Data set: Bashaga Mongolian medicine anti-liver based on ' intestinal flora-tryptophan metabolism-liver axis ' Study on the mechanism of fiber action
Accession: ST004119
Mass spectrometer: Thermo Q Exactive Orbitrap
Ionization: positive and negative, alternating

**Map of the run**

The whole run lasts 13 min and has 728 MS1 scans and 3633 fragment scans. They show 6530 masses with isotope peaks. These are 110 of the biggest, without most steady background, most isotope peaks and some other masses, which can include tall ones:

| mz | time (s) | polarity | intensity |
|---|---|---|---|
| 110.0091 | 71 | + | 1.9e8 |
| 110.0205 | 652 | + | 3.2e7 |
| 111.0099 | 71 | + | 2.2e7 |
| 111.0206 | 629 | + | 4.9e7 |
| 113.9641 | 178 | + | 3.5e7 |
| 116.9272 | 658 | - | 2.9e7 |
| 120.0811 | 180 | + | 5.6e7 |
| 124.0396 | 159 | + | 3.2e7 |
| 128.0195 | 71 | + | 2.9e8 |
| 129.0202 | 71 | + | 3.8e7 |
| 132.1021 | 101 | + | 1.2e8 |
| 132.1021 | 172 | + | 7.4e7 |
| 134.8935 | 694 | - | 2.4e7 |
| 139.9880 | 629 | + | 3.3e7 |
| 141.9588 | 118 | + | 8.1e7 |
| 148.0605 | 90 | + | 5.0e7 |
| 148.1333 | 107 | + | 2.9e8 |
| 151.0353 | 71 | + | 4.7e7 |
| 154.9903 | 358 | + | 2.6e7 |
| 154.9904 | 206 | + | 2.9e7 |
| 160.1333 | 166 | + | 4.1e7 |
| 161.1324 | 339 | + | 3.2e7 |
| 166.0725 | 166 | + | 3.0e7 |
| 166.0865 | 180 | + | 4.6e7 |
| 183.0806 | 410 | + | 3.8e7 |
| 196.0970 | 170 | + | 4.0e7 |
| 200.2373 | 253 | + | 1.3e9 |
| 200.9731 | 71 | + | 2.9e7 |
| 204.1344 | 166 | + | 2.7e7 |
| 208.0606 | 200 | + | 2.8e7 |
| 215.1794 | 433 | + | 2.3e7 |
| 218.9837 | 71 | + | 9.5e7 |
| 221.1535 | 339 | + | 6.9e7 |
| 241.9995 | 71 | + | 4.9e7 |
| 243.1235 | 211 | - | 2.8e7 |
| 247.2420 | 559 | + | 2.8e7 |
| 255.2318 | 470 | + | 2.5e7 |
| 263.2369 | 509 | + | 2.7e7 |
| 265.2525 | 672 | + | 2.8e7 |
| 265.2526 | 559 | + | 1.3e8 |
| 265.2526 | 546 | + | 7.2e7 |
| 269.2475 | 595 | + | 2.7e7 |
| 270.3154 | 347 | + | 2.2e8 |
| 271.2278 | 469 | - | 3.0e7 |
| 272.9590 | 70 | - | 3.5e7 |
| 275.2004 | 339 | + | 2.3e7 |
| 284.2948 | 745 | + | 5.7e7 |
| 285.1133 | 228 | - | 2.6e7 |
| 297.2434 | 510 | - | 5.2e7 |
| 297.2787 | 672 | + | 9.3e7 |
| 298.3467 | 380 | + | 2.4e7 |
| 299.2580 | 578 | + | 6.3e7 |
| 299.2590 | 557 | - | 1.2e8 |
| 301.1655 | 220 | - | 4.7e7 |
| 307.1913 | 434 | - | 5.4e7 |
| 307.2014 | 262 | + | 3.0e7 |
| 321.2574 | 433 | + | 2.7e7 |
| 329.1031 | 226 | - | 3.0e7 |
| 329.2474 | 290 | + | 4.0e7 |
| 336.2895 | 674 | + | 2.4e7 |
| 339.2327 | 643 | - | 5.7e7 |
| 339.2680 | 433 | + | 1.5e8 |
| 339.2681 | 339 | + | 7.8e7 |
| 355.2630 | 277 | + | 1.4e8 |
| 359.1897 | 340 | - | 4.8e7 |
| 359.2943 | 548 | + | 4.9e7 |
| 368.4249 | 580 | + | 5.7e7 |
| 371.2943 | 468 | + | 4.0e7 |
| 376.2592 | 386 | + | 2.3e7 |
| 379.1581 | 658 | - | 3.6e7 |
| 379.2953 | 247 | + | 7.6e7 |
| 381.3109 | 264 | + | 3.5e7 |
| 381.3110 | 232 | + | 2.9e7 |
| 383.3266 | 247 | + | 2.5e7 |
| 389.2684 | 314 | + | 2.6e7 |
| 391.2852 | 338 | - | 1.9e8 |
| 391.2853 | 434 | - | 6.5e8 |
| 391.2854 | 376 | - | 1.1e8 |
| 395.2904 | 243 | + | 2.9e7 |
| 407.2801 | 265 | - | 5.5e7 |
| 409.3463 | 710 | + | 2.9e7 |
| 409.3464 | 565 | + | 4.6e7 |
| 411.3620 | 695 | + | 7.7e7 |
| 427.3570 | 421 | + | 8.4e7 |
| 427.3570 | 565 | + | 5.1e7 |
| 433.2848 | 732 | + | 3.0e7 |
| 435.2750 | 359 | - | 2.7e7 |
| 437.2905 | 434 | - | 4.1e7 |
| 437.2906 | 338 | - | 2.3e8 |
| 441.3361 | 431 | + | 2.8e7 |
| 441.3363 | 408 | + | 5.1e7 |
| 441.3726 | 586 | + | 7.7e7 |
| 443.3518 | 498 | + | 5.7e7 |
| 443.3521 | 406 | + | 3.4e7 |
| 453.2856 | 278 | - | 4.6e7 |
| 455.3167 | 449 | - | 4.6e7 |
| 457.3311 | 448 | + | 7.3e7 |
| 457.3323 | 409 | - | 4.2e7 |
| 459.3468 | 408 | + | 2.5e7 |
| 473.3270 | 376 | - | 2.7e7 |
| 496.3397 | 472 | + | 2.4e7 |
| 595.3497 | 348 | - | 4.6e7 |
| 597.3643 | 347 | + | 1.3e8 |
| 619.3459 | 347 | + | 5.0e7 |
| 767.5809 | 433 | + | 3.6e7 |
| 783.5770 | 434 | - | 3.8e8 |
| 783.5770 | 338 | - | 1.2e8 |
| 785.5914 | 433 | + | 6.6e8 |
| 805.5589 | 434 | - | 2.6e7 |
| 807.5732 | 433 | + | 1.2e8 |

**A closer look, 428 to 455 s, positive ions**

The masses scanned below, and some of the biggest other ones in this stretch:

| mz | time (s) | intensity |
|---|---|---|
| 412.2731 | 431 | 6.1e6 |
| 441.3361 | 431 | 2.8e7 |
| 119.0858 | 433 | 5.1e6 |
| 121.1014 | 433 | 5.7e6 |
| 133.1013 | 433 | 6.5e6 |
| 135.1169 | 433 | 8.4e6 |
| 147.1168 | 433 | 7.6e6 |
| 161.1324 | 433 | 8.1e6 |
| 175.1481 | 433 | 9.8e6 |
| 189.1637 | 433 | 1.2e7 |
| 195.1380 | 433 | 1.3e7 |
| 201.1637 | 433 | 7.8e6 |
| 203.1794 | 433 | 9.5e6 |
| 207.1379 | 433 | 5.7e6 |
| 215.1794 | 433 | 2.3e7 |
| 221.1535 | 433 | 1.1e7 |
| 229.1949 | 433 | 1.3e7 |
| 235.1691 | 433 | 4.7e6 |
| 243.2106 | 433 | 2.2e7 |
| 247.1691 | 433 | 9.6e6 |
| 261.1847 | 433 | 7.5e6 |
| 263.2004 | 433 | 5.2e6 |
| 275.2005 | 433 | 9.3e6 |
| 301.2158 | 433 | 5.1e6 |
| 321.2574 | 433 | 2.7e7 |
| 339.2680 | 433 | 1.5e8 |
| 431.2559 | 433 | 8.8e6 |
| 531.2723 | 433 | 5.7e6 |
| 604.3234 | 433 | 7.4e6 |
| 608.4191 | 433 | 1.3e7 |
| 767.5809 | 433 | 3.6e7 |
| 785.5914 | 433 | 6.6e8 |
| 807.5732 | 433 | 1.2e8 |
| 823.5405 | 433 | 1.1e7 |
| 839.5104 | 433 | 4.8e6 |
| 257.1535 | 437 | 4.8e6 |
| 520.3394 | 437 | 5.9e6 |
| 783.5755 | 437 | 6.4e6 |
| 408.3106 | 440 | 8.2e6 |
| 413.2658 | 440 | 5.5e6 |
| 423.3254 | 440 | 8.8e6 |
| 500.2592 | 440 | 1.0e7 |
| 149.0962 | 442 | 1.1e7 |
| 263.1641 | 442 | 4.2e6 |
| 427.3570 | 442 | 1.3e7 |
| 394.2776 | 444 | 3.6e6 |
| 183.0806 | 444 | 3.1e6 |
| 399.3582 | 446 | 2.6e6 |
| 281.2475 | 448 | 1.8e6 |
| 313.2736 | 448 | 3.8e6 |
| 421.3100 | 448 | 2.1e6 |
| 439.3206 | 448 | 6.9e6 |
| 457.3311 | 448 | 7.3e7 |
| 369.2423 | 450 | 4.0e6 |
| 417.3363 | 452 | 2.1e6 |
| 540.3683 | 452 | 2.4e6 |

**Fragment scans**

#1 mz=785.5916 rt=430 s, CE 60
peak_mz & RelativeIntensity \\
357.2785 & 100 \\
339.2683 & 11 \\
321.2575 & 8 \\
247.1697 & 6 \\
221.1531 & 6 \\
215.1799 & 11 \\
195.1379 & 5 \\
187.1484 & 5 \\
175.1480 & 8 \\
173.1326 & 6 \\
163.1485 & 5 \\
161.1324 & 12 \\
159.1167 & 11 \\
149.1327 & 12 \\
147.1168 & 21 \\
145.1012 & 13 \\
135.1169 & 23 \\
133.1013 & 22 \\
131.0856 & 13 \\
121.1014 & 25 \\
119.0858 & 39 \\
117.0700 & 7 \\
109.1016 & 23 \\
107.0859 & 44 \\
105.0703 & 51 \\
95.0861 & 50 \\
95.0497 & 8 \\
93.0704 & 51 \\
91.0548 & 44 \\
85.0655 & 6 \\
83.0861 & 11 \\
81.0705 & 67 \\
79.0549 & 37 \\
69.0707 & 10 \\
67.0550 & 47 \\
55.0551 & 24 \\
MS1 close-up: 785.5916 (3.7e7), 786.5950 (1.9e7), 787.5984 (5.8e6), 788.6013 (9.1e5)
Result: Ion formula C48H81O8+; adduct and structure open. Estimated probability 1.00. Class: Steroids and steroid derivatives.
Fragment ions:
- m/z 55.0551 C4H7+
- m/z 67.0550 C5H7+
- m/z 69.0707 C5H9+
- m/z 79.0549 C6H7+
- m/z 81.0705 C6H9+
- m/z 83.0861 C6H11+
- m/z 85.0655 C5H9O+
- m/z 91.0548 C7H7+
- m/z 93.0704 C7H9+
- m/z 95.0497 C6H7O+
- m/z 95.0861 C7H11+
- m/z 105.0703 C8H9+
- m/z 107.0859 C8H11+
- m/z 109.1016 C8H13+
- m/z 117.0700 C9H9+
- m/z 119.0858 C9H11+
- m/z 121.1014 C9H13+
- m/z 131.0856 C10H11+
- m/z 133.1013 C10H13+
- m/z 135.1169 C10H15+
- m/z 145.1012 C11H13+
- m/z 147.1168 C11H15+
- m/z 149.1327 C11H17+
- m/z 159.1167 C12H15+
- m/z 161.1324 C12H17+
- m/z 163.1485 C12H19+
- m/z 173.1326 C13H17+
- m/z 175.1480 C13H19+
- m/z 187.1484 C14H19+
- m/z 215.1799 C16H23+
- m/z 247.1697 C16H23O2+

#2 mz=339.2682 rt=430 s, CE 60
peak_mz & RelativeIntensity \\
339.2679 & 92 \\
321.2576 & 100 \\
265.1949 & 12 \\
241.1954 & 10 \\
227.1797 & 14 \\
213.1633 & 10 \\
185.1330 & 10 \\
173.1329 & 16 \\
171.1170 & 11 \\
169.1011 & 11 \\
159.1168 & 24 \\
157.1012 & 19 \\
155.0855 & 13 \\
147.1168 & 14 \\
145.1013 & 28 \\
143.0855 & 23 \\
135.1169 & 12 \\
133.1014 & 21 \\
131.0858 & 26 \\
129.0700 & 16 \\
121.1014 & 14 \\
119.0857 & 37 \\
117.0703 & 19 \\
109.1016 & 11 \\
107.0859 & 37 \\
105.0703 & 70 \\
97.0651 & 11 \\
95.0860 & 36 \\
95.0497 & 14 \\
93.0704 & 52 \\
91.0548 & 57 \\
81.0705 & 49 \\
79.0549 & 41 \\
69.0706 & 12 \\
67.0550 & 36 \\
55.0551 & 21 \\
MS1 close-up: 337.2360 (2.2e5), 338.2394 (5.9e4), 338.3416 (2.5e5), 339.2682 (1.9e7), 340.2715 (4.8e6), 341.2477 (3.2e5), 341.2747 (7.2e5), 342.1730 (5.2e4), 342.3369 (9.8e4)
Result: Ion formula C24H35O+; adduct and structure open. Estimated probability 0.97.
Fragment ions:
- m/z 55.0551 C4H7+
- m/z 67.0550 C5H7+
- m/z 69.0706 C5H9+
- m/z 79.0549 C6H7+
- m/z 81.0705 C6H9+
- m/z 91.0548 C7H7+
- m/z 93.0704 C7H9+
- m/z 95.0497 C6H7O+
- m/z 95.0860 C7H11+
- m/z 97.0651 C6H9O+
- m/z 105.0703 C8H9+
- m/z 107.0859 C8H11+
- m/z 109.1016 C8H13+
- m/z 117.0703 C9H9+
- m/z 119.0857 C9H11+
- m/z 121.1014 C9H13+
- m/z 129.0700 C10H9+
- m/z 131.0858 C10H11+
- m/z 133.1014 C10H13+
- m/z 135.1169 C10H15+
- m/z 143.0855 C11H11+ loss of C13H24O
- m/z 145.1013 C11H13+ loss of C13H22O
- m/z 147.1168 C11H15+ loss of C13H20O
- m/z 155.0855 C12H11+ loss of C12H24O
- m/z 157.1012 C12H13+ loss of C12H22O
- m/z 159.1168 C12H15+ loss of C12H20O
- m/z 169.1011 C13H13+ loss of C11H22O
- m/z 171.1170 C13H15+ loss of C11H20O
- m/z 173.1329 C13H17+ loss of C11H18O
- m/z 185.1330 C14H17+ loss of C10H18O
- m/z 227.1797 C17H23+ loss of C7H12O
- m/z 241.1954 C18H25+ loss of C6H10O
- m/z 339.2679 C24H35O+ (precursor)

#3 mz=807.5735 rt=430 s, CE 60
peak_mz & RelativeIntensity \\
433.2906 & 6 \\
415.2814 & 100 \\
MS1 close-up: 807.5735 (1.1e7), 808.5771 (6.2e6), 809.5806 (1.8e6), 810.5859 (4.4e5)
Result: Elutes with scan 1, and together they fit one molecule, C48H80O8, as [M+H]+ there and [M+Na]+ here. That would make the ion C48H80NaO8+.

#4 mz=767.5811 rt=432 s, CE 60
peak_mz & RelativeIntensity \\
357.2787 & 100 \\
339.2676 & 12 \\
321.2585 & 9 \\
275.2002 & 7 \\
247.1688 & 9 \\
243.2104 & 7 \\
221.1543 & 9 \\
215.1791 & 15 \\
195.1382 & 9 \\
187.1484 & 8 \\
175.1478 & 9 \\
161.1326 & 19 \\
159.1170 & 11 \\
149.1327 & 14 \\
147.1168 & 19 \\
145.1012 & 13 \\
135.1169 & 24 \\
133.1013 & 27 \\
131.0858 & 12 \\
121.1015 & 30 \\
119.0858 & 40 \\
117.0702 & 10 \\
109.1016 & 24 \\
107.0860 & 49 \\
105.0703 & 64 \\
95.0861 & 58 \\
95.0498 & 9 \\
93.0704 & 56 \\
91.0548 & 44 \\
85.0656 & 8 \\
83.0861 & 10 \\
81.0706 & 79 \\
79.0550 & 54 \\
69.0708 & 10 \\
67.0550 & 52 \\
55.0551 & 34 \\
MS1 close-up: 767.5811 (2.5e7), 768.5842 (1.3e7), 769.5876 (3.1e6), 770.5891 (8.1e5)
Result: Elutes with scan 1, and the two masses fit one molecule, C48H80O8, as [M+H]+ there and [M+H-H2O]+ here. That would make the ion C48H79O7+.
Fragment ions:
- m/z 55.0551 C4H7+
- m/z 67.0550 C5H7+
- m/z 69.0708 C5H9+
- m/z 79.0550 C6H7+
- m/z 81.0706 C6H9+
- m/z 83.0861 C6H11+
- m/z 85.0656 C5H9O+
- m/z 91.0548 C7H7+
- m/z 93.0704 C7H9+
- m/z 95.0498 C6H7O+
- m/z 95.0861 C7H11+
- m/z 105.0703 C8H9+
- m/z 107.0860 C8H11+
- m/z 109.1016 C8H13+
- m/z 117.0702 C9H9+
- m/z 119.0858 C9H11+
- m/z 121.1015 C9H13+
- m/z 131.0858 C10H11+
- m/z 133.1013 C10H13+
- m/z 135.1169 C10H15+
- m/z 145.1012 C11H13+
- m/z 147.1168 C11H15+
- m/z 149.1327 C11H17+
- m/z 159.1170 C12H15+
- m/z 161.1326 C12H17+
- m/z 187.1484 C14H19+
- m/z 195.1382 C12H19O2+
- m/z 221.1543 C14H21O2+
- m/z 321.2585 C24H33+

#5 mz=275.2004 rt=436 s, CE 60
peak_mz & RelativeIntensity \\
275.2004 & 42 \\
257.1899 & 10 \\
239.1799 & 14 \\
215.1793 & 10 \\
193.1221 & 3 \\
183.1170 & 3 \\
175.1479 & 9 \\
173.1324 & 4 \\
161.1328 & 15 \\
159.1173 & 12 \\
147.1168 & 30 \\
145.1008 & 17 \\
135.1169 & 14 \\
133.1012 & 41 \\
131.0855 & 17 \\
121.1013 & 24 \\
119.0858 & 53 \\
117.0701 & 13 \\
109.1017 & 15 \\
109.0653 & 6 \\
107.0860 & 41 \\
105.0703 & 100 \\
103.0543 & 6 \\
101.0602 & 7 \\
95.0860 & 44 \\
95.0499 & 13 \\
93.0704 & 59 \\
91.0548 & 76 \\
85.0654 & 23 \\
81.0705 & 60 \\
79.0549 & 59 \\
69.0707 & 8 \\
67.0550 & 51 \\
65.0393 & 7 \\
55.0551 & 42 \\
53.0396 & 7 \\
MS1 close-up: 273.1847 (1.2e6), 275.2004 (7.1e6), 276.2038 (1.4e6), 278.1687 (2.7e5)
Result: Ion formula C18H27O2+; adduct and structure open. Estimated probability 1.00. Class: Fatty Acyls.
Fragment ions:
- m/z 53.0396 C4H5+
- m/z 55.0551 C4H7+
- m/z 65.0393 C5H5+
- m/z 67.0550 C5H7+
- m/z 69.0707 C5H9+
- m/z 79.0549 C6H7+ loss of C12H20O2
- m/z 81.0705 C6H9+ loss of C12H18O2
- m/z 85.0654 C5H9O+ loss of C13H18O
- m/z 91.0548 C7H7+ loss of C11H20O2
- m/z 93.0704 C7H9+ loss of C11H18O2
- m/z 95.0499 C6H7O+ loss of C12H20O
- m/z 95.0860 C7H11+ loss of C11H16O2
- m/z 101.0602 C5H9O2+ loss of C13H18
- m/z 103.0543 C8H7+ loss of C10H20O2
- m/z 105.0703 C8H9+ loss of C10H18O2
- m/z 107.0860 C8H11+ loss of C10H16O2
- m/z 109.0653 C7H9O+ loss of C11H18O
- m/z 109.1017 C8H13+ loss of C10H14O2
- m/z 117.0701 C9H9+ loss of C9H18O2
- m/z 119.0858 C9H11+ loss of C9H16O2
- m/z 121.1013 C9H13+ loss of C9H14O2
- m/z 131.0855 C10H11+ loss of C8H16O2
- m/z 133.1012 C10H13+ loss of C8H14O2
- m/z 135.1169 C10H15+ loss of C8H12O2
- m/z 147.1168 C11H15+ loss of C7H12O2
- m/z 159.1173 C12H15+ loss of C6H12O2
- m/z 161.1328 C12H17+ loss of C6H10O2
- m/z 239.1799 C18H23+ loss of 2 H2O
- m/z 275.2004 C18H27O2+ (precursor)

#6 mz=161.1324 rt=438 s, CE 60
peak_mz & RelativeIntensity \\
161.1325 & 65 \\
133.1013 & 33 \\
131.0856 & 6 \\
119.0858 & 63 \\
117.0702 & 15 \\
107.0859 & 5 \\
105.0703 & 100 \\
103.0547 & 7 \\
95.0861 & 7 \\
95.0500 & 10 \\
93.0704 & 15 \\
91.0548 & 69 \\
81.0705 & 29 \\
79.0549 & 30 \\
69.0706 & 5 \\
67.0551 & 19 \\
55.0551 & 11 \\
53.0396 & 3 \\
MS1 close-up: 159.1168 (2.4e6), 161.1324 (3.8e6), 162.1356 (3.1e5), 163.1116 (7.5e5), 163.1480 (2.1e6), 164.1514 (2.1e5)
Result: Comes out with scan 1, which has this ion among its fragments, so it may be a piece broken off in the ion source. Without that clue: Ion formula C12H17+; adduct and structure open. Estimated probability 0.99.
Fragment ions:
- m/z 55.0551 C4H7+ loss of C8H10
- m/z 67.0551 C5H7+ loss of C7H10
- m/z 69.0706 C5H9+ loss of C7H8
- m/z 79.0549 C6H7+ loss of C6H10
- m/z 81.0705 C6H9+ loss of C6H8
- m/z 91.0548 C7H7+ loss of C5H10
- m/z 93.0704 C7H9+ loss of C5H8
- m/z 95.0861 C7H11+ loss of C5H6
- m/z 103.0547 C8H7+ loss of C4H10
- m/z 105.0703 C8H9+ loss of C4H8
- m/z 107.0859 C8H11+ loss of C4H6
- m/z 117.0702 C9H9+ loss of C3H8
- m/z 119.0858 C9H11+ loss of C3H6
- m/z 131.0856 C10H11+ loss of C2H6
- m/z 133.1013 C10H13+ loss of C2H4
- m/z 161.1325 C12H17+ (precursor)

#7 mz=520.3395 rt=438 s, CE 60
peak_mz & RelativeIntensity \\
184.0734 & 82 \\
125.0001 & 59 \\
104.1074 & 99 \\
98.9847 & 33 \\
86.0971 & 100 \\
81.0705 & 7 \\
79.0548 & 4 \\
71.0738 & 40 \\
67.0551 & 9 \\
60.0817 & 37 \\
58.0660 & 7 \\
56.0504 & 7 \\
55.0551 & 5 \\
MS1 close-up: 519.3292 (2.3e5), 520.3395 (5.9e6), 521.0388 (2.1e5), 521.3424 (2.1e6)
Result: Fragments are those of a lysophosphatidylcholine. Mass fits LPC 18:2, C26H50NO7P, as [M+H]+.
Fragment ions:
- m/z 55.0551 C4H7+
- m/z 56.0504 C3H6N+
- m/z 58.0660 C3H8N+
- m/z 60.0817 C3H10N+
- m/z 67.0551 C5H7+
- m/z 81.0705 C6H9+
- m/z 86.0971 C5H12N+
- m/z 98.9847 H4O4P+
- m/z 104.1074 C5H14NO+
- m/z 125.0001 C2H6O4P+
- m/z 184.0734 C5H15NO4P+

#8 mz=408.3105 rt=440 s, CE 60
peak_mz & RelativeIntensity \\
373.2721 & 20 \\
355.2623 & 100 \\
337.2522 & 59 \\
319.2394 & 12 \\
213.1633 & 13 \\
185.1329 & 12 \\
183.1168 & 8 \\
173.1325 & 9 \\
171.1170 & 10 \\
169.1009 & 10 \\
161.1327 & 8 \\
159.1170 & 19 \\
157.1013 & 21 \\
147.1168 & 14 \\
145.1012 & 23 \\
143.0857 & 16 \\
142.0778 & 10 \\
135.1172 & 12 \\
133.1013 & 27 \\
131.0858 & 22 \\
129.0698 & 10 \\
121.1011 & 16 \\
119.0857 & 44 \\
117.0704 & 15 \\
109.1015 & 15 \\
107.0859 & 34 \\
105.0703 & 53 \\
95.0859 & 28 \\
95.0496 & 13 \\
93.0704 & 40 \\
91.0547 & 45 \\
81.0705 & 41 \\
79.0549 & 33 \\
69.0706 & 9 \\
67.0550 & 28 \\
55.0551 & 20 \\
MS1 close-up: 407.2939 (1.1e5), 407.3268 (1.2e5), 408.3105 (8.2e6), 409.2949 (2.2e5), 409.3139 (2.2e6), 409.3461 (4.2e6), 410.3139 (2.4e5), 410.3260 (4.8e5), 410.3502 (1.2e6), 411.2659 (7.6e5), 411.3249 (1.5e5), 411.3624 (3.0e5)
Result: Ion formula C24H42NO4+; adduct and structure open. Estimated probability 1.00.
Fragment ions:
- m/z 55.0551 C4H7+
- m/z 67.0550 C5H7+
- m/z 69.0706 C5H9+
- m/z 79.0549 C6H7+
- m/z 81.0705 C6H9+
- m/z 91.0547 C7H7+
- m/z 93.0704 C7H9+
- m/z 95.0496 C6H7O+
- m/z 95.0859 C7H11+
- m/z 105.0703 C8H9+
- m/z 107.0859 C8H11+
- m/z 109.1015 C8H13+
- m/z 117.0704 C9H9+
- m/z 119.0857 C9H11+
- m/z 121.1011 C9H13+
- m/z 129.0698 C10H9+
- m/z 131.0858 C10H11+
- m/z 133.1013 C10H13+
- m/z 135.1172 C10H15+
- m/z 142.0778 C11H10+•
- m/z 143.0857 C11H11+
- m/z 145.1012 C11H13+
- m/z 147.1168 C11H15+
- m/z 157.1013 C12H13+
- m/z 159.1170 C12H15+
- m/z 161.1327 C12H17+
- m/z 171.1170 C13H15+
- m/z 173.1325 C13H17+
- m/z 183.1168 C14H15+
- m/z 185.1329 C14H17+
Ranked candidates for C24H38O4 [M+NH4]+:
- Apocholic acid, CC(CCC(=O)O)C1CCC2=C3CCC4CC(O)CCC4(C)C3CC(O)C21C (20%)
- 7alpha-hydroxy-3-oxo-5beta-cholan-24-oate, CC(CCC(=O)O)C1CCC2C3C(O)CC4CC(=O)CCC4(C)C3CCC12C (9%)
- not listed (71%)

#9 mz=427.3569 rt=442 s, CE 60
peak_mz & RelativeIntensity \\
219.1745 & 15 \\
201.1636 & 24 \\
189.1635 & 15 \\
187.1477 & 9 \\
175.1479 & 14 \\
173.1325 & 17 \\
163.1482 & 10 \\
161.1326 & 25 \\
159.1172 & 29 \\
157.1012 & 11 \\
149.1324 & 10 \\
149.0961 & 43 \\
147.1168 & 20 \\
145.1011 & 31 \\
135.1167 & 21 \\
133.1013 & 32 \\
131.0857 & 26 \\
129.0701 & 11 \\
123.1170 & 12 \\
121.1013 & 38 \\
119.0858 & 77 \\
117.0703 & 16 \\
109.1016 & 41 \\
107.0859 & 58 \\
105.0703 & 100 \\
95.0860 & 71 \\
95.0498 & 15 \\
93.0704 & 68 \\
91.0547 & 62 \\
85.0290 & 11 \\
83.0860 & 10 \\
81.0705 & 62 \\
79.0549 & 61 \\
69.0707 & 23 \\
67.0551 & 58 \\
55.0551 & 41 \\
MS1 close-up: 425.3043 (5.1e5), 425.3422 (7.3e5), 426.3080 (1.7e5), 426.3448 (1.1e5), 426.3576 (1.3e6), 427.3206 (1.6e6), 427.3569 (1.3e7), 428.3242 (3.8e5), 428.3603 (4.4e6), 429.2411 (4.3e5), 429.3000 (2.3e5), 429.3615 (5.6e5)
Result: Ion formula C29H47O2+; adduct and structure open. Estimated probability 0.99. Class: Prenol lipids.
Fragment ions:
- m/z 55.0551 C4H7+
- m/z 67.0551 C5H7+
- m/z 69.0707 C5H9+
- m/z 79.0549 C6H7+
- m/z 81.0705 C6H9+
- m/z 83.0860 C6H11+
- m/z 85.0290 C4H5O2+
- m/z 91.0547 C7H7+
- m/z 93.0704 C7H9+
- m/z 95.0498 C6H7O+
- m/z 95.0860 C7H11+
- m/z 105.0703 C8H9+
- m/z 107.0859 C8H11+
- m/z 109.1016 C8H13+
- m/z 117.0703 C9H9+
- m/z 119.0858 C9H11+
- m/z 121.1013 C9H13+
- m/z 123.1170 C9H15+
- m/z 129.0701 C10H9+
- m/z 131.0857 C10H11+
- m/z 133.1013 C10H13+
- m/z 135.1167 C10H15+
- m/z 145.1011 C11H13+
- m/z 147.1168 C11H15+
- m/z 149.0961 C10H13O+
- m/z 149.1324 C11H17+
- m/z 157.1012 C12H13+
- m/z 159.1172 C12H15+
- m/z 161.1326 C12H17+
- m/z 163.1482 C12H19+
- m/z 173.1325 C13H17+
- m/z 219.1745 C15H23O+

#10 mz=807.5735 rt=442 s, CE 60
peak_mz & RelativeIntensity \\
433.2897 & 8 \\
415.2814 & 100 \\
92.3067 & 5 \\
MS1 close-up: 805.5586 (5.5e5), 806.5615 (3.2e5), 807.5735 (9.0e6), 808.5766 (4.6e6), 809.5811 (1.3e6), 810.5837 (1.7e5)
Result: This mass peaks at the same time as that of scan 1, and together they fit one molecule, C48H80O8, as [M+H]+ there and [M+Na]+ here. That would make the ion C48H80NaO8+.

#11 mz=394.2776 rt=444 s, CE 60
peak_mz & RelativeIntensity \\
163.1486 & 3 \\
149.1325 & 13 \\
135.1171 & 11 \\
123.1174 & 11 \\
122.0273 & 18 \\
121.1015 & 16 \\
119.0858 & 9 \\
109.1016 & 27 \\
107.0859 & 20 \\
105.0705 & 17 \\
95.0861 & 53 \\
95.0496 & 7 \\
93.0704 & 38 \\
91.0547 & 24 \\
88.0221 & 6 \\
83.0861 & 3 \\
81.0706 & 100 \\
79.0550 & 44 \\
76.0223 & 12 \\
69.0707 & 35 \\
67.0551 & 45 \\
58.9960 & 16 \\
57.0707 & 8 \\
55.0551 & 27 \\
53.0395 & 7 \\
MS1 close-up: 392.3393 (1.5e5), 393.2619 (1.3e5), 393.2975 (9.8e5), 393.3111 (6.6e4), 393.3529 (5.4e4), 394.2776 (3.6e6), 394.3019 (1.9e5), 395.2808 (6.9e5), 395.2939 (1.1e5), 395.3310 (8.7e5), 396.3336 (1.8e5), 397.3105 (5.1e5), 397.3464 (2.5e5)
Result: [M+H]+ of C23H39NO2S; best candidate, uncertain: S-geranylgeranyl-cysteine, CC(C)=CCCC(C)=CCCC(C)=CCCC(C)=CCSCC(N)C(=O)O. Estimated probability 0.56. Class: Prenol lipids.
Fragment ions:
- m/z 53.0395 C4H5+
- m/z 55.0551 C4H7+
- m/z 57.0707 C4H9+
- m/z 58.9960 C2H3S+
- m/z 67.0551 C5H7+
- m/z 69.0707 C5H9+
- m/z 76.0223 C2H6NS+
- m/z 79.0550 C6H7+
- m/z 81.0706 C6H9+
- m/z 88.0221 C3H6NS+
- m/z 91.0547 C7H7+
- m/z 93.0704 C7H9+
- m/z 95.0496 C6H7O+
- m/z 95.0861 C7H11+
- m/z 105.0705 C8H9+
- m/z 107.0859 C8H11+
- m/z 109.1016 C8H13+
- m/z 119.0858 C9H11+
- m/z 121.1015 C9H13+
- m/z 122.0273 C3H8NO2S+
- m/z 123.1174 C9H15+
- m/z 135.1171 C10H15+
- m/z 149.1325 C11H17+
Ranked candidates for C23H39NO2S [M+H]+:
- S-geranylgeranyl-cysteine, CC(C)=CCCC(C)=CCCC(C)=CCCC(C)=CCSCC(N)C(=O)O (56%)
- CC(C)=CCCC(C)=CCC(C=C(C)CCC=C(C)C)SCC(N)C(=O)O (6%)
- CC(C)=CCCC(C)=CCCC(C)=CCCC(C)=CCNC(CS)C(=O)O (5%)
- CC(C)=CCCC(C)=CCCC(C)=CCCC(C)=CCOC(=O)C(N)CS (3%)
- not listed (30%)

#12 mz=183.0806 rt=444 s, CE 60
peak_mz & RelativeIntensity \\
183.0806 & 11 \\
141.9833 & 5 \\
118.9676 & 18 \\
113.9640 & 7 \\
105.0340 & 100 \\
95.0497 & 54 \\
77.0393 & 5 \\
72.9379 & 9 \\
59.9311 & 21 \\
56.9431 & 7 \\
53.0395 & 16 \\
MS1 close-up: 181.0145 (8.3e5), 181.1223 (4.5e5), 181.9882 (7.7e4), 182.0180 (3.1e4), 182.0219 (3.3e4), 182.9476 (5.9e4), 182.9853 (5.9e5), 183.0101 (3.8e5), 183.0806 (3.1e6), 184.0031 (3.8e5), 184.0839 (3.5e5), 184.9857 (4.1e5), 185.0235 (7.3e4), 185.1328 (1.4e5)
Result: [M+H]+ of C13H10O, probably Benzophenone, O=C(c1ccccc1)c1ccccc1. Estimated probability 0.89. Class: Benzene and substituted derivatives.
Fragment ions:
- m/z 53.0395 C4H5+ loss of C9H6O
- m/z 77.0393 C6H5+ phenyl
- m/z 95.0497 C6H7O+ loss of C7H4
- m/z 105.0340 C7H5O+ benzoyl
- m/z 183.0806 C13H11O+ (precursor)
Ranked candidates for C13H10O [M+H]+:
- Benzophenone, O=C(c1ccccc1)c1ccccc1 (89%)
- not listed (11%)

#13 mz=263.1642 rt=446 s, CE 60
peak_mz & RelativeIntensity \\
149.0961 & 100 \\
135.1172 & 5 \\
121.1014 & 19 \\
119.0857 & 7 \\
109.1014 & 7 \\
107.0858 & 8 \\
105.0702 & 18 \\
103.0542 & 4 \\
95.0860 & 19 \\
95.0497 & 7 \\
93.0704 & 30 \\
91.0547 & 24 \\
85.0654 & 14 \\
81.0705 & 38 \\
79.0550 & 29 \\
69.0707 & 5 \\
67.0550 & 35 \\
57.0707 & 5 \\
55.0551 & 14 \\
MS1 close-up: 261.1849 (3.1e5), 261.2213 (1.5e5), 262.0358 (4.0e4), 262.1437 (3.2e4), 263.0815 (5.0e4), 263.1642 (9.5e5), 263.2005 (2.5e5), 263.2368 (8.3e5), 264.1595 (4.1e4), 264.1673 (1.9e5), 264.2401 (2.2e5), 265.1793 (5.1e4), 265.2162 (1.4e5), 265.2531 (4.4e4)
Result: Ion C16H23O3+, likely [M+H]+ of C16H22O3; structure open. Estimated probability 0.86. The spectrum may be mixed.
Fragment ions:
- m/z 55.0551 C4H7+
- m/z 57.0707 C4H9+
- m/z 67.0550 C5H7+ loss of C11H16O3
- m/z 69.0707 C5H9+ loss of C11H14O3
- m/z 79.0550 C6H7+ loss of C10H16O3
- m/z 81.0705 C6H9+ loss of C10H14O3
- m/z 85.0654 C5H9O+ loss of C11H14O2
- m/z 91.0547 C7H7+ loss of C9H16O3
- m/z 93.0704 C7H9+ loss of C9H14O3
- m/z 95.0497 C6H7O+ loss of C10H16O2
- m/z 95.0860 C7H11+ loss of C9H12O3
- m/z 105.0702 C8H9+ loss of C8H14O3
- m/z 107.0858 C8H11+ loss of C8H12O3
- m/z 109.1014 C8H13+ loss of C8H10O3
- m/z 119.0857 C9H11+ loss of C7H12O3
- m/z 121.1014 C9H13+ loss of C7H10O3
- m/z 135.1172 C10H15+ loss of C6H8O3
- m/z 149.0961 C10H13O+ loss of C6H10O2

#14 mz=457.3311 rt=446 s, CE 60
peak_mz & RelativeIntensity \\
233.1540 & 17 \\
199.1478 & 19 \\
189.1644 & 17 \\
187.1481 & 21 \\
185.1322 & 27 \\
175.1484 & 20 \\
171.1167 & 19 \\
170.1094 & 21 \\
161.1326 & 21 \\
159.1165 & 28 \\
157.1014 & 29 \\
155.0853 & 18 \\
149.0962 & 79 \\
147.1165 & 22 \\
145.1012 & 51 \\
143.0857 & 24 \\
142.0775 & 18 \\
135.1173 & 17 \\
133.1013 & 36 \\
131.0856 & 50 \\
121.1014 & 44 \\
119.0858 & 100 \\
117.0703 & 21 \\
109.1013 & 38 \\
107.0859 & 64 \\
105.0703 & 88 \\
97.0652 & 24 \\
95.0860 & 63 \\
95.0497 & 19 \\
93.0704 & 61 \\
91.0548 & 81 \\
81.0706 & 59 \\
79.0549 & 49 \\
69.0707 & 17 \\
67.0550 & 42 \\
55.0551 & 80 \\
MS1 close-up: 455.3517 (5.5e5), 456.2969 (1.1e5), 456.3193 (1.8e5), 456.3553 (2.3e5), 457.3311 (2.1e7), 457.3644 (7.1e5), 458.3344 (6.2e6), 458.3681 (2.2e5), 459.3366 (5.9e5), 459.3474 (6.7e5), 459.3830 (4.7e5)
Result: Ion C29H45O4+, likely [M+H]+ of C29H44O4; structure open. Estimated probability 0.88.
Fragment ions:
- m/z 55.0551 C4H7+
- m/z 67.0550 C5H7+
- m/z 69.0707 C5H9+
- m/z 79.0549 C6H7+
- m/z 81.0706 C6H9+
- m/z 91.0548 C7H7+
- m/z 93.0704 C7H9+
- m/z 95.0497 C6H7O+
- m/z 95.0860 C7H11+
- m/z 97.0652 C6H9O+
- m/z 105.0703 C8H9+
- m/z 107.0859 C8H11+
- m/z 109.1013 C8H13+
- m/z 117.0703 C9H9+
- m/z 119.0858 C9H11+
- m/z 121.1014 C9H13+
- m/z 131.0856 C10H11+
- m/z 133.1013 C10H13+
- m/z 135.1173 C10H15+
- m/z 142.0775 C11H10+•
- m/z 143.0857 C11H11+
- m/z 145.1012 C11H13+
- m/z 149.0962 C10H13O+
- m/z 155.0853 C12H11+
- m/z 157.1014 C12H13+
- m/z 161.1326 C12H17+
- m/z 170.1094 C13H14+•
- m/z 171.1167 C13H15+
- m/z 175.1484 C13H19+
- m/z 187.1481 C14H19+
- m/z 189.1644 C14H21+
- m/z 233.1540 C15H21O2+
Ranked candidates for C29H44O4 [M+H]+:
- 30-Norhederagenin, C=C1CCC2(C(=O)O)CCC3(C)C(=CCC4C5(C)CCC(O)C(C)(CO)C5CCC43C)C2C1 (9%)
- CC1=C2C3=CCC4C5(C)CC(O)C(O)C(C)C5CCC4(C)C3(C)CCC2(C(=O)O)CCC1C (4%)
- not listed (87%)

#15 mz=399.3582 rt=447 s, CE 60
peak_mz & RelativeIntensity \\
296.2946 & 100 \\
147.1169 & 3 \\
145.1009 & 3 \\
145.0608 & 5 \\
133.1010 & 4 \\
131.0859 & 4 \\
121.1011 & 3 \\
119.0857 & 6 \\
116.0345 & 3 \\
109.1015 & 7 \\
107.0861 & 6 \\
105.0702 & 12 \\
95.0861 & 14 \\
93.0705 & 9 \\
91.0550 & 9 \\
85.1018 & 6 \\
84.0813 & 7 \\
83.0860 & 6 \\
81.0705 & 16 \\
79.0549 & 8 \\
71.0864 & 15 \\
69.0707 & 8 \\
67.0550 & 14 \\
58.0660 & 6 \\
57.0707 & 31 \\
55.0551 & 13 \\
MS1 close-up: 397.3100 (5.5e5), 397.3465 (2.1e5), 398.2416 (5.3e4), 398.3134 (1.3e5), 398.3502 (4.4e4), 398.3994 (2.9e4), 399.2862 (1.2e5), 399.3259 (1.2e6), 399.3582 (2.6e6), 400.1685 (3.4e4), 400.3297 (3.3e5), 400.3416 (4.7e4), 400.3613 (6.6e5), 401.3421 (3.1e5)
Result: Ion formula C23H47N2O3+; adduct and structure open. Estimated probability 0.99.
Fragment ions:
- m/z 55.0551 C4H7+
- m/z 57.0707 C4H9+
- m/z 58.0660 C3H8N+
- m/z 67.0550 C5H7+
- m/z 69.0707 C5H9+
- m/z 71.0864 C5H11+
- m/z 79.0549 C6H7+
- m/z 81.0705 C6H9+
- m/z 83.0860 C6H11+
- m/z 84.0813 C5H10N+
- m/z 85.1018 C6H13+
- m/z 91.0550 C7H7+
- m/z 93.0705 C7H9+
- m/z 95.0861 C7H11+
- m/z 105.0702 C8H9+
- m/z 107.0861 C8H11+
- m/z 109.1015 C8H13+
- m/z 119.0857 C9H11+
- m/z 145.0608 C5H9N2O3+

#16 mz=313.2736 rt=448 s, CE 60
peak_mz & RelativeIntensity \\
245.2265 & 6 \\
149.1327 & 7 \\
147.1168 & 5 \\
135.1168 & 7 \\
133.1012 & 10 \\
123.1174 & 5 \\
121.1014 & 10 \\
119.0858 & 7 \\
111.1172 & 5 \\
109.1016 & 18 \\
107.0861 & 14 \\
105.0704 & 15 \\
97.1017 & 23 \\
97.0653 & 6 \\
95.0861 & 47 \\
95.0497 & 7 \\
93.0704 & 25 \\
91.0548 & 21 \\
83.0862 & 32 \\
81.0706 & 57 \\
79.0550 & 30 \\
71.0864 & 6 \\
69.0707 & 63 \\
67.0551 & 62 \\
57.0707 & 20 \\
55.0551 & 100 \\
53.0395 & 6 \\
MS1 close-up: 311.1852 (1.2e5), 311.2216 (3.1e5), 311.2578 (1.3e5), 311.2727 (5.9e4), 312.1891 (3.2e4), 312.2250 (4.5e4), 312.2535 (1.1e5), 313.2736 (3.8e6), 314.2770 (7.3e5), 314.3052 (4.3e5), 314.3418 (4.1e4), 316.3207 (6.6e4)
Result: A weak lead: FA 18:1;O methyl ester, C19H36O3, [M+H]+. Estimated probability 0.85.
Fragment ions:
- m/z 53.0395 C4H5+
- m/z 55.0551 C4H7+
- m/z 57.0707 C4H9+
- m/z 67.0551 C5H7+
- m/z 69.0707 C5H9+
- m/z 71.0864 C5H11+
- m/z 79.0550 C6H7+
- m/z 81.0706 C6H9+
- m/z 83.0862 C6H11+
- m/z 91.0548 C7H7+
- m/z 93.0704 C7H9+
- m/z 95.0497 C6H7O+
- m/z 95.0861 C7H11+
- m/z 97.0653 C6H9O+
- m/z 97.1017 C7H13+
- m/z 105.0704 C8H9+
- m/z 107.0861 C8H11+
- m/z 109.1016 C8H13+
- m/z 111.1172 C8H15+
- m/z 119.0858 C9H11+
- m/z 121.1014 C9H13+
- m/z 123.1174 C9H15+ loss of C10H22O3
- m/z 133.1012 C10H13+
- m/z 135.1168 C10H15+
- m/z 147.1168 C11H15+
- m/z 149.1327 C11H17+

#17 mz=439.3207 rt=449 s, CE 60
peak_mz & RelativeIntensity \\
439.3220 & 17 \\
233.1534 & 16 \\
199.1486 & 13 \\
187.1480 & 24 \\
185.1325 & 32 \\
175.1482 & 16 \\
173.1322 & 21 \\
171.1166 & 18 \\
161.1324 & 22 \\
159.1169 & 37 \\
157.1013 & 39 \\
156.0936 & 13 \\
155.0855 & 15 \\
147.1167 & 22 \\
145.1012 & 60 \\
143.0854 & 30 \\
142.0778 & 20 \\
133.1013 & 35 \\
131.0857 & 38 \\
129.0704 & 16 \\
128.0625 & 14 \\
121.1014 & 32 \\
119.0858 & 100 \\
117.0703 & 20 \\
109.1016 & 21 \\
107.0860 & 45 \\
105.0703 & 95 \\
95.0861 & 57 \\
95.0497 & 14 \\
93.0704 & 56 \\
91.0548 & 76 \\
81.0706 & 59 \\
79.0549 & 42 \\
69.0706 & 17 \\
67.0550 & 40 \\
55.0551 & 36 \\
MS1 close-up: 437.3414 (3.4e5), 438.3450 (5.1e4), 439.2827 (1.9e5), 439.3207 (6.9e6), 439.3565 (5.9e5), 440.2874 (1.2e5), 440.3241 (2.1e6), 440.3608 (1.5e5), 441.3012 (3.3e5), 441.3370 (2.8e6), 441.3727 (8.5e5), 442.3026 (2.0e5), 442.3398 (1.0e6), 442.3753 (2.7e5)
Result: Ion formula C29H43O3+; adduct and structure open. Estimated probability 1.00.
Fragment ions:
- m/z 55.0551 C4H7+
- m/z 67.0550 C5H7+
- m/z 69.0706 C5H9+
- m/z 79.0549 C6H7+
- m/z 81.0706 C6H9+
- m/z 91.0548 C7H7+
- m/z 93.0704 C7H9+
- m/z 95.0497 C6H7O+
- m/z 95.0861 C7H11+
- m/z 105.0703 C8H9+
- m/z 107.0860 C8H11+
- m/z 109.1016 C8H13+
- m/z 117.0703 C9H9+
- m/z 119.0858 C9H11+
- m/z 121.1014 C9H13+
- m/z 128.0625 C10H8+•
- m/z 129.0704 C10H9+
- m/z 131.0857 C10H11+
- m/z 133.1013 C10H13+
- m/z 142.0778 C11H10+•
- m/z 143.0854 C11H11+
- m/z 145.1012 C11H13+
- m/z 147.1167 C11H15+
- m/z 155.0855 C12H11+
- m/z 156.0936 C12H12+•
- m/z 157.1013 C12H13+
- m/z 159.1169 C12H15+
- m/z 161.1324 C12H17+
- m/z 175.1482 C13H19+
- m/z 185.1325 C14H17+
- m/z 199.1486 C15H19+
- m/z 439.3220 C29H43O3+ (precursor)

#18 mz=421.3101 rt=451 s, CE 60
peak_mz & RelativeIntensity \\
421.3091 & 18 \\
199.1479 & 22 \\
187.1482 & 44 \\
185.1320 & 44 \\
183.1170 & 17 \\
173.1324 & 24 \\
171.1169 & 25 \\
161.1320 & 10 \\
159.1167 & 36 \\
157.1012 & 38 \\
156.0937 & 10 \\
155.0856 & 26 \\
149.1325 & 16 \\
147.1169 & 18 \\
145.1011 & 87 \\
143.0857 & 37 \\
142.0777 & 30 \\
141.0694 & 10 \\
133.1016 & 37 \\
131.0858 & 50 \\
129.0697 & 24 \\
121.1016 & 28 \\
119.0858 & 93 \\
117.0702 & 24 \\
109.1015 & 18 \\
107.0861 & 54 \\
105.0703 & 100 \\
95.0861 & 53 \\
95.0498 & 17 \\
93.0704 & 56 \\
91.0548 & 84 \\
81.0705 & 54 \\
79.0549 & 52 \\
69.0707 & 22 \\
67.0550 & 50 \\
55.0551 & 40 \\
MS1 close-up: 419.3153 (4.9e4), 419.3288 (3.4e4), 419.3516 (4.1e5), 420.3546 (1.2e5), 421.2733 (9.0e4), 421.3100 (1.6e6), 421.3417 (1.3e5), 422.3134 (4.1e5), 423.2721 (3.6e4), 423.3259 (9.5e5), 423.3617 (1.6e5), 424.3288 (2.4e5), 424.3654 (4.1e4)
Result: Tentative composition C29H41O2+. Estimated probability 0.78.
Fragment ions:
- m/z 55.0551 C4H7+
- m/z 67.0550 C5H7+
- m/z 69.0707 C5H9+
- m/z 79.0549 C6H7+
- m/z 81.0705 C6H9+
- m/z 91.0548 C7H7+
- m/z 93.0704 C7H9+
- m/z 95.0498 C6H7O+
- m/z 95.0861 C7H11+
- m/z 105.0703 C8H9+
- m/z 107.0861 C8H11+
- m/z 109.1015 C8H13+
- m/z 117.0702 C9H9+
- m/z 119.0858 C9H11+
- m/z 121.1016 C9H13+
- m/z 129.0697 C10H9+
- m/z 131.0858 C10H11+
- m/z 133.1016 C10H13+
- m/z 142.0777 C11H10+•
- m/z 143.0857 C11H11+
- m/z 145.1011 C11H13+
- m/z 147.1169 C11H15+
- m/z 149.1325 C11H17+
- m/z 155.0856 C12H11+
- m/z 156.0937 C12H12+•
- m/z 157.1012 C12H13+
- m/z 159.1167 C12H15+
- m/z 171.1169 C13H15+
- m/z 173.1324 C13H17+
- m/z 183.1170 C14H15+
- m/z 187.1482 C14H19+
- m/z 421.3091 C29H41O2+ (precursor)

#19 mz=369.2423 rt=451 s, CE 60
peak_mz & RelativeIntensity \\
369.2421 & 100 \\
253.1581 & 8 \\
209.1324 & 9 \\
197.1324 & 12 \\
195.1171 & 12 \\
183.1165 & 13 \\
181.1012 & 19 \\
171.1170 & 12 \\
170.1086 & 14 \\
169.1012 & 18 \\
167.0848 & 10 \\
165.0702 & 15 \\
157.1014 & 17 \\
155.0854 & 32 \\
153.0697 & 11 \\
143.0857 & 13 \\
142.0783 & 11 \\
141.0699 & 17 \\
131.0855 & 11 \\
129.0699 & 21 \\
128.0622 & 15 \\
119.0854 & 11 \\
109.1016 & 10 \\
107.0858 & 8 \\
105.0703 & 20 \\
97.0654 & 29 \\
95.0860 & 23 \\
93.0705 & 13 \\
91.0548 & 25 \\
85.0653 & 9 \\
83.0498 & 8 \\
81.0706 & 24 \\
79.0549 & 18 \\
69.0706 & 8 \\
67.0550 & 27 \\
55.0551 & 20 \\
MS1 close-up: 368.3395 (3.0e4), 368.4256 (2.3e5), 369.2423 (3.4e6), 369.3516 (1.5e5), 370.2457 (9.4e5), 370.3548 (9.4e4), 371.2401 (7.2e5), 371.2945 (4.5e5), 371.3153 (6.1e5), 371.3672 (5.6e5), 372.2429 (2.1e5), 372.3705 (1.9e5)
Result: Ion formula C24H33O3+; adduct and structure open. Estimated probability 0.96.
Fragment ions:
- m/z 55.0551 C4H7+
- m/z 67.0550 C5H7+
- m/z 69.0706 C5H9+
- m/z 79.0549 C6H7+
- m/z 81.0706 C6H9+
- m/z 83.0498 C5H7O+
- m/z 85.0653 C5H9O+
- m/z 91.0548 C7H7+
- m/z 93.0705 C7H9+
- m/z 95.0860 C7H11+
- m/z 97.0654 C6H9O+
- m/z 105.0703 C8H9+
- m/z 107.0858 C8H11+
- m/z 109.1016 C8H13+
- m/z 119.0854 C9H11+
- m/z 128.0622 C10H8+•
- m/z 129.0699 C10H9+
- m/z 131.0855 C10H11+
- m/z 141.0699 C11H9+
- m/z 142.0783 C11H10+•
- m/z 143.0857 C11H11+
- m/z 153.0697 C12H9+
- m/z 155.0854 C12H11+
- m/z 157.1014 C12H13+
- m/z 165.0702 C13H9+
- m/z 169.1012 C13H13+
- m/z 171.1170 C13H15+ loss of C11H18O3
- m/z 181.1012 C14H13+ loss of C10H20O3
- m/z 195.1171 C15H15+ loss of C9H18O3
- m/z 369.2421 C24H33O3+ (precursor)

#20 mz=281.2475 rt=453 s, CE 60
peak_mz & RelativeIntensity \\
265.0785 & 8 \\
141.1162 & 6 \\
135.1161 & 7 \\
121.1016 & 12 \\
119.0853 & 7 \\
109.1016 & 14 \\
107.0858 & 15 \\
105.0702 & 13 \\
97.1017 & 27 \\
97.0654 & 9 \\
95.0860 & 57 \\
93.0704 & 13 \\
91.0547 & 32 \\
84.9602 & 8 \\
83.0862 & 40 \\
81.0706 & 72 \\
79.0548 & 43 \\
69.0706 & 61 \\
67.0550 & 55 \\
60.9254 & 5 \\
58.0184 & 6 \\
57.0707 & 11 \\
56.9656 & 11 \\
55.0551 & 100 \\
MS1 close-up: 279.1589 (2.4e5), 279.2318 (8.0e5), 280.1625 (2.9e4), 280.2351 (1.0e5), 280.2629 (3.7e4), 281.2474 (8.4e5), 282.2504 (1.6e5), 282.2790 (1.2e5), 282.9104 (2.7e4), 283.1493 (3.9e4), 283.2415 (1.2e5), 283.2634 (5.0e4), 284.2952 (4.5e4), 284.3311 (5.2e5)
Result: Ion formula C18H33O2+; adduct and structure open. Estimated probability 1.00. Class: Fatty Acyls.
Fragment ions:
- m/z 55.0551 C4H7+
- m/z 57.0707 C4H9+
- m/z 67.0550 C5H7+
- m/z 69.0706 C5H9+
- m/z 79.0548 C6H7+
- m/z 81.0706 C6H9+
- m/z 83.0862 C6H11+ loss of C12H22O2
- m/z 91.0547 C7H7+
- m/z 93.0704 C7H9+ loss of C11H24O2
- m/z 95.0860 C7H11+ loss of C11H22O2
- m/z 97.0654 C6H9O+ loss of C12H24O
- m/z 97.1017 C7H13+ loss of C11H20O2
- m/z 105.0702 C8H9+
- m/z 107.0858 C8H11+ loss of C10H22O2
- m/z 109.1016 C8H13+ loss of C10H20O2
- m/z 119.0853 C9H11+
- m/z 121.1016 C9H13+ loss of C9H20O2

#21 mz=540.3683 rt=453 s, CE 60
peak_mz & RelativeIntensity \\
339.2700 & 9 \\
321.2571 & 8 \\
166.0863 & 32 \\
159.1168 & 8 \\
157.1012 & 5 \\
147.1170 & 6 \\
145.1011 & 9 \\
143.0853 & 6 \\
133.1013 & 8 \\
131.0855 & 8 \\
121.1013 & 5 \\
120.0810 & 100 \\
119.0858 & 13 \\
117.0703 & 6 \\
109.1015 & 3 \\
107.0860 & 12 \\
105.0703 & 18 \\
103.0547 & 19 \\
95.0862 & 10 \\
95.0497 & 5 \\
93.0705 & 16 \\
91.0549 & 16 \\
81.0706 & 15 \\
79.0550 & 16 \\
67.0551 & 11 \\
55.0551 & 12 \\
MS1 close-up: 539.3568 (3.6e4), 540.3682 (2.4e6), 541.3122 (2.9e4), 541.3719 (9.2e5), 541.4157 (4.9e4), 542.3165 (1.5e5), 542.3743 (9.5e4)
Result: [M+H]+ of C33H49NO5; probably Phe-DCA, CC(CCC(=O)NC(Cc1ccccc1)C(=O)O)C1CCC2C3CCC4CC(O)CCC4(C)C3CC(O)C12C or a near isomer. Estimated probability 0.81. Class: Steroids and steroid derivatives.
Fragment ions:
- m/z 55.0551 C4H7+
- m/z 67.0551 C5H7+
- m/z 79.0550 C6H7+
- m/z 81.0706 C6H9+
- m/z 91.0549 C7H7+
- m/z 93.0705 C7H9+
- m/z 95.0497 C6H7O+
- m/z 95.0862 C7H11+
- m/z 103.0547 C8H7+
- m/z 105.0703 C8H9+
- m/z 107.0860 C8H11+
- m/z 117.0703 C9H9+
- m/z 119.0858 C9H11+
- m/z 120.0810 C8H10N+
- m/z 121.1013 C9H13+
- m/z 131.0855 C10H11+
- m/z 133.1013 C10H13+
- m/z 143.0853 C11H11+
- m/z 145.1011 C11H13+
- m/z 147.1170 C11H15+
- m/z 157.1012 C12H13+
- m/z 159.1168 C12H15+
- m/z 166.0863 C9H12NO2+
- m/z 339.2700 C24H35O+
Ranked candidates for C33H49NO5 [M+H]+:
- Phe-DCA, CC(CCC(=O)NC(Cc1ccccc1)C(=O)O)C1CCC2C3CCC4CC(O)CCC4(C)C3CC(O)C12C (22%)
- Phenylalanine conjugated chenodeoxycholic acid, CC(CCC(=O)NC(Cc1ccccc1)C(=O)O)C1CCC2C3C(O)CC4CC(O)CCC4(C)C3CCC12C (4%)
- not listed (74%)

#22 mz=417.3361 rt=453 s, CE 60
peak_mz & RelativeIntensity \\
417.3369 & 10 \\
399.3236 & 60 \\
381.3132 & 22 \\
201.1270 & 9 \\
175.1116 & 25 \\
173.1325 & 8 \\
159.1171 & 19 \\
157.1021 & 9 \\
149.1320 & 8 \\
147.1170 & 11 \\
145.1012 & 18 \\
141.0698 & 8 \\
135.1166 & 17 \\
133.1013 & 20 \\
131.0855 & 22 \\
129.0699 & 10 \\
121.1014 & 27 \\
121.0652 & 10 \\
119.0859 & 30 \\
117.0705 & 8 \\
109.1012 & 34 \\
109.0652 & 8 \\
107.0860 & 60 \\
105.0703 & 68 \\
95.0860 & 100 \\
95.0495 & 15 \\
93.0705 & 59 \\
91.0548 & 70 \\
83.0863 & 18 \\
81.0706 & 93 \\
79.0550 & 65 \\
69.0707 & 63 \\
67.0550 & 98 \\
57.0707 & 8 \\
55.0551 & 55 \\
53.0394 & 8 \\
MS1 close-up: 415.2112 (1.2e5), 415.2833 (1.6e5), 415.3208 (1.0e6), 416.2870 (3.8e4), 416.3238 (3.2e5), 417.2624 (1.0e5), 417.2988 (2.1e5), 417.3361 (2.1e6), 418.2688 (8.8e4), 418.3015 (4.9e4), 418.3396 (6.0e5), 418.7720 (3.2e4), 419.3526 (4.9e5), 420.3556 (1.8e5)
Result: Ion C27H45O3+, likely [M+H]+ of C27H44O3; structure open. Estimated probability 0.74. Class: Steroids and steroid derivatives.
Fragment ions:
- m/z 53.0394 C4H5+
- m/z 55.0551 C4H7+
- m/z 57.0707 C4H9+
- m/z 67.0550 C5H7+
- m/z 69.0707 C5H9+
- m/z 79.0550 C6H7+
- m/z 81.0706 C6H9+
- m/z 83.0863 C6H11+
- m/z 91.0548 C7H7+
- m/z 93.0705 C7H9+
- m/z 95.0495 C6H7O+
- m/z 95.0860 C7H11+
- m/z 105.0703 C8H9+
- m/z 107.0860 C8H11+
- m/z 109.0652 C7H9O+
- m/z 109.1012 C8H13+
- m/z 117.0705 C9H9+
- m/z 119.0859 C9H11+
- m/z 121.0652 C8H9O+
- m/z 121.1014 C9H13+
- m/z 129.0699 C10H9+
- m/z 131.0855 C10H11+
- m/z 133.1013 C10H13+
- m/z 135.1166 C10H15+
- m/z 141.0698 C11H9+
- m/z 145.1012 C11H13+
- m/z 147.1170 C11H15+
- m/z 157.1021 C12H13+
- m/z 159.1171 C12H15+
- m/z 173.1325 C13H17+
- m/z 417.3369 C27H45O3+ (precursor)
Ranked candidates for C27H44O3 [M+H]+:
- Calcitriol, C=C1C(=CC=C2CCCC3(C)C2CCC3C(C)CCCC(C)(C)O)CC(O)CC1O (18%)
- Secalciferol, C=C1CCC(O)CC1=CC=C1CCCC2(C)C1CCC2C(C)CCC(O)C(C)(C)O (9%)
- 3beta,26-dihydroxycholest-5-en-7-one, CC(CO)CCCC(C)C1CCC2C3C(=O)C=C4CC(O)CCC4(C)C3CCC12C (7%)
- CCC1(O)CCC2(C)C(=CC(=O)C3C2CCC2(C)C(CCCC(C)(C)O)CCC32)C1 (6%)
- 7-keto-25-hydroxycholesterol, CC(CCCC(C)(C)O)C1CCC2C3C(=O)C=C4CC(O)CCC4(C)C3CCC12C (5%)
- not listed (55%)

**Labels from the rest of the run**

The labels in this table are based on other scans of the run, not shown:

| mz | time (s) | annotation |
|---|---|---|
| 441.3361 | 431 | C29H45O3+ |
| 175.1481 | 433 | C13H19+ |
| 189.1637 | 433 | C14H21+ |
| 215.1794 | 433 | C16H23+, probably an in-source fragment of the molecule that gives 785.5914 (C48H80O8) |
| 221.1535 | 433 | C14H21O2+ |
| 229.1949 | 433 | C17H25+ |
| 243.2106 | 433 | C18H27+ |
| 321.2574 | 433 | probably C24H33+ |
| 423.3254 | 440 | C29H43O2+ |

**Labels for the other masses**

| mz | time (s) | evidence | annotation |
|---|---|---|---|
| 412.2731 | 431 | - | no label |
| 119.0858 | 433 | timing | probably an in-source fragment of the molecule that gives 785.5914 (C48H80O8) |
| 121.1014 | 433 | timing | probably an in-source fragment of the molecule that gives 785.5914 (C48H80O8) |
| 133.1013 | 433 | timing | probably an in-source fragment of the molecule that gives 785.5914 (C48H80O8) |
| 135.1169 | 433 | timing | probably an in-source fragment of the molecule that gives 785.5914 (C48H80O8) |
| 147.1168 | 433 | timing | probably an in-source fragment of the molecule that gives 785.5914 (C48H80O8) |
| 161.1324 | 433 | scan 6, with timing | C12H17+, probably an in-source fragment of the molecule that gives 785.5914 (C48H80O8) |
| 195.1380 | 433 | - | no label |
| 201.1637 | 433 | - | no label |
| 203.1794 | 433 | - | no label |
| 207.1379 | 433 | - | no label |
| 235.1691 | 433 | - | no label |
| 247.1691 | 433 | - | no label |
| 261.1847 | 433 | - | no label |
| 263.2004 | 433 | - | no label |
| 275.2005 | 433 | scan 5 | C18H27O2+ |
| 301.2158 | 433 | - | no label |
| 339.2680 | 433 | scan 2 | C24H35O+ |
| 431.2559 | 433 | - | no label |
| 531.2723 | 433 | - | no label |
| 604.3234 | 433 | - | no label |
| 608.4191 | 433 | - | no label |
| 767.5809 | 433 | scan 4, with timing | probably [M+H-H2O]+ of the molecule that gives 785.5914 (C48H80O8) |
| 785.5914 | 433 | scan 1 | C48H81O8+, which with 807.5732, 767.5809, 119.0858, 121.1014, 133.1013, 135.1169, 147.1168, 161.1324 and 215.1794 fits [M+H]+ of C48H80O8 |
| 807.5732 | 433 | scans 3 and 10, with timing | probably [M+Na]+ of the molecule that gives 785.5914 (C48H80O8) |
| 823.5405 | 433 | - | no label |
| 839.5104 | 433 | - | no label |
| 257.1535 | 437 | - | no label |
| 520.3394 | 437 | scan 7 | LPC 18:2, C26H50NO7P [M+H]+ |
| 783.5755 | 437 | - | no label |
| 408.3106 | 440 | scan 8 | C24H42NO4+ |
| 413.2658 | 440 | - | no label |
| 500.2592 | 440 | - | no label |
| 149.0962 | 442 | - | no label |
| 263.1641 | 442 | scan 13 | probably C16H22O3 [M+H]+ (the spectrum may be mixed) |
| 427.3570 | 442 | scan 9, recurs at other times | C29H47O2+ (perhaps background, or a peak's tail) |
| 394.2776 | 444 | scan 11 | tentatively S-geranylgeranyl-cysteine, C23H39NO2S [M+H]+ |
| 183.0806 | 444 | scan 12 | likely Benzophenone, C13H10O [M+H]+, usually a lab contaminant |
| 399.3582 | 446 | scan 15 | C23H47N2O3+ |
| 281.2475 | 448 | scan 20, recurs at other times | C18H33O2+ (perhaps background, or a peak's tail) |
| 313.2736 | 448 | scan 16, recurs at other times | tentatively FA 18:1;O methyl ester, C19H36O3 [M+H]+ (perhaps background, or a peak's tail) |
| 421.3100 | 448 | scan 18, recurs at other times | tentatively C29H41O2+ (perhaps background, or a peak's tail) |
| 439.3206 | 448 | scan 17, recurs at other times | C29H43O3+ (perhaps background, or a peak's tail) |
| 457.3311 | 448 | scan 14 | probably C29H44O4 [M+H]+ |
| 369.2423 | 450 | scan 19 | C24H33O3+ |
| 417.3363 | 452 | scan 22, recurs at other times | probably C27H44O3 [M+H]+ (perhaps background, or a peak's tail) |
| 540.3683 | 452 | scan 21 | likely Phe-DCA or an isomer, C33H49NO5 [M+H]+ |

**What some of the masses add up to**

- At 433 s, 10 masses probably come from one molecule, C48H80O8: 785.5914 [M+H]+, 807.5732 [M+Na]+, 767.5809 [M+H-H2O]+, 119.0858 fragment, 121.1014 fragment, 133.1013 fragment, 135.1169 fragment, 147.1168 fragment, 161.1324 fragment and 215.1794 fragment.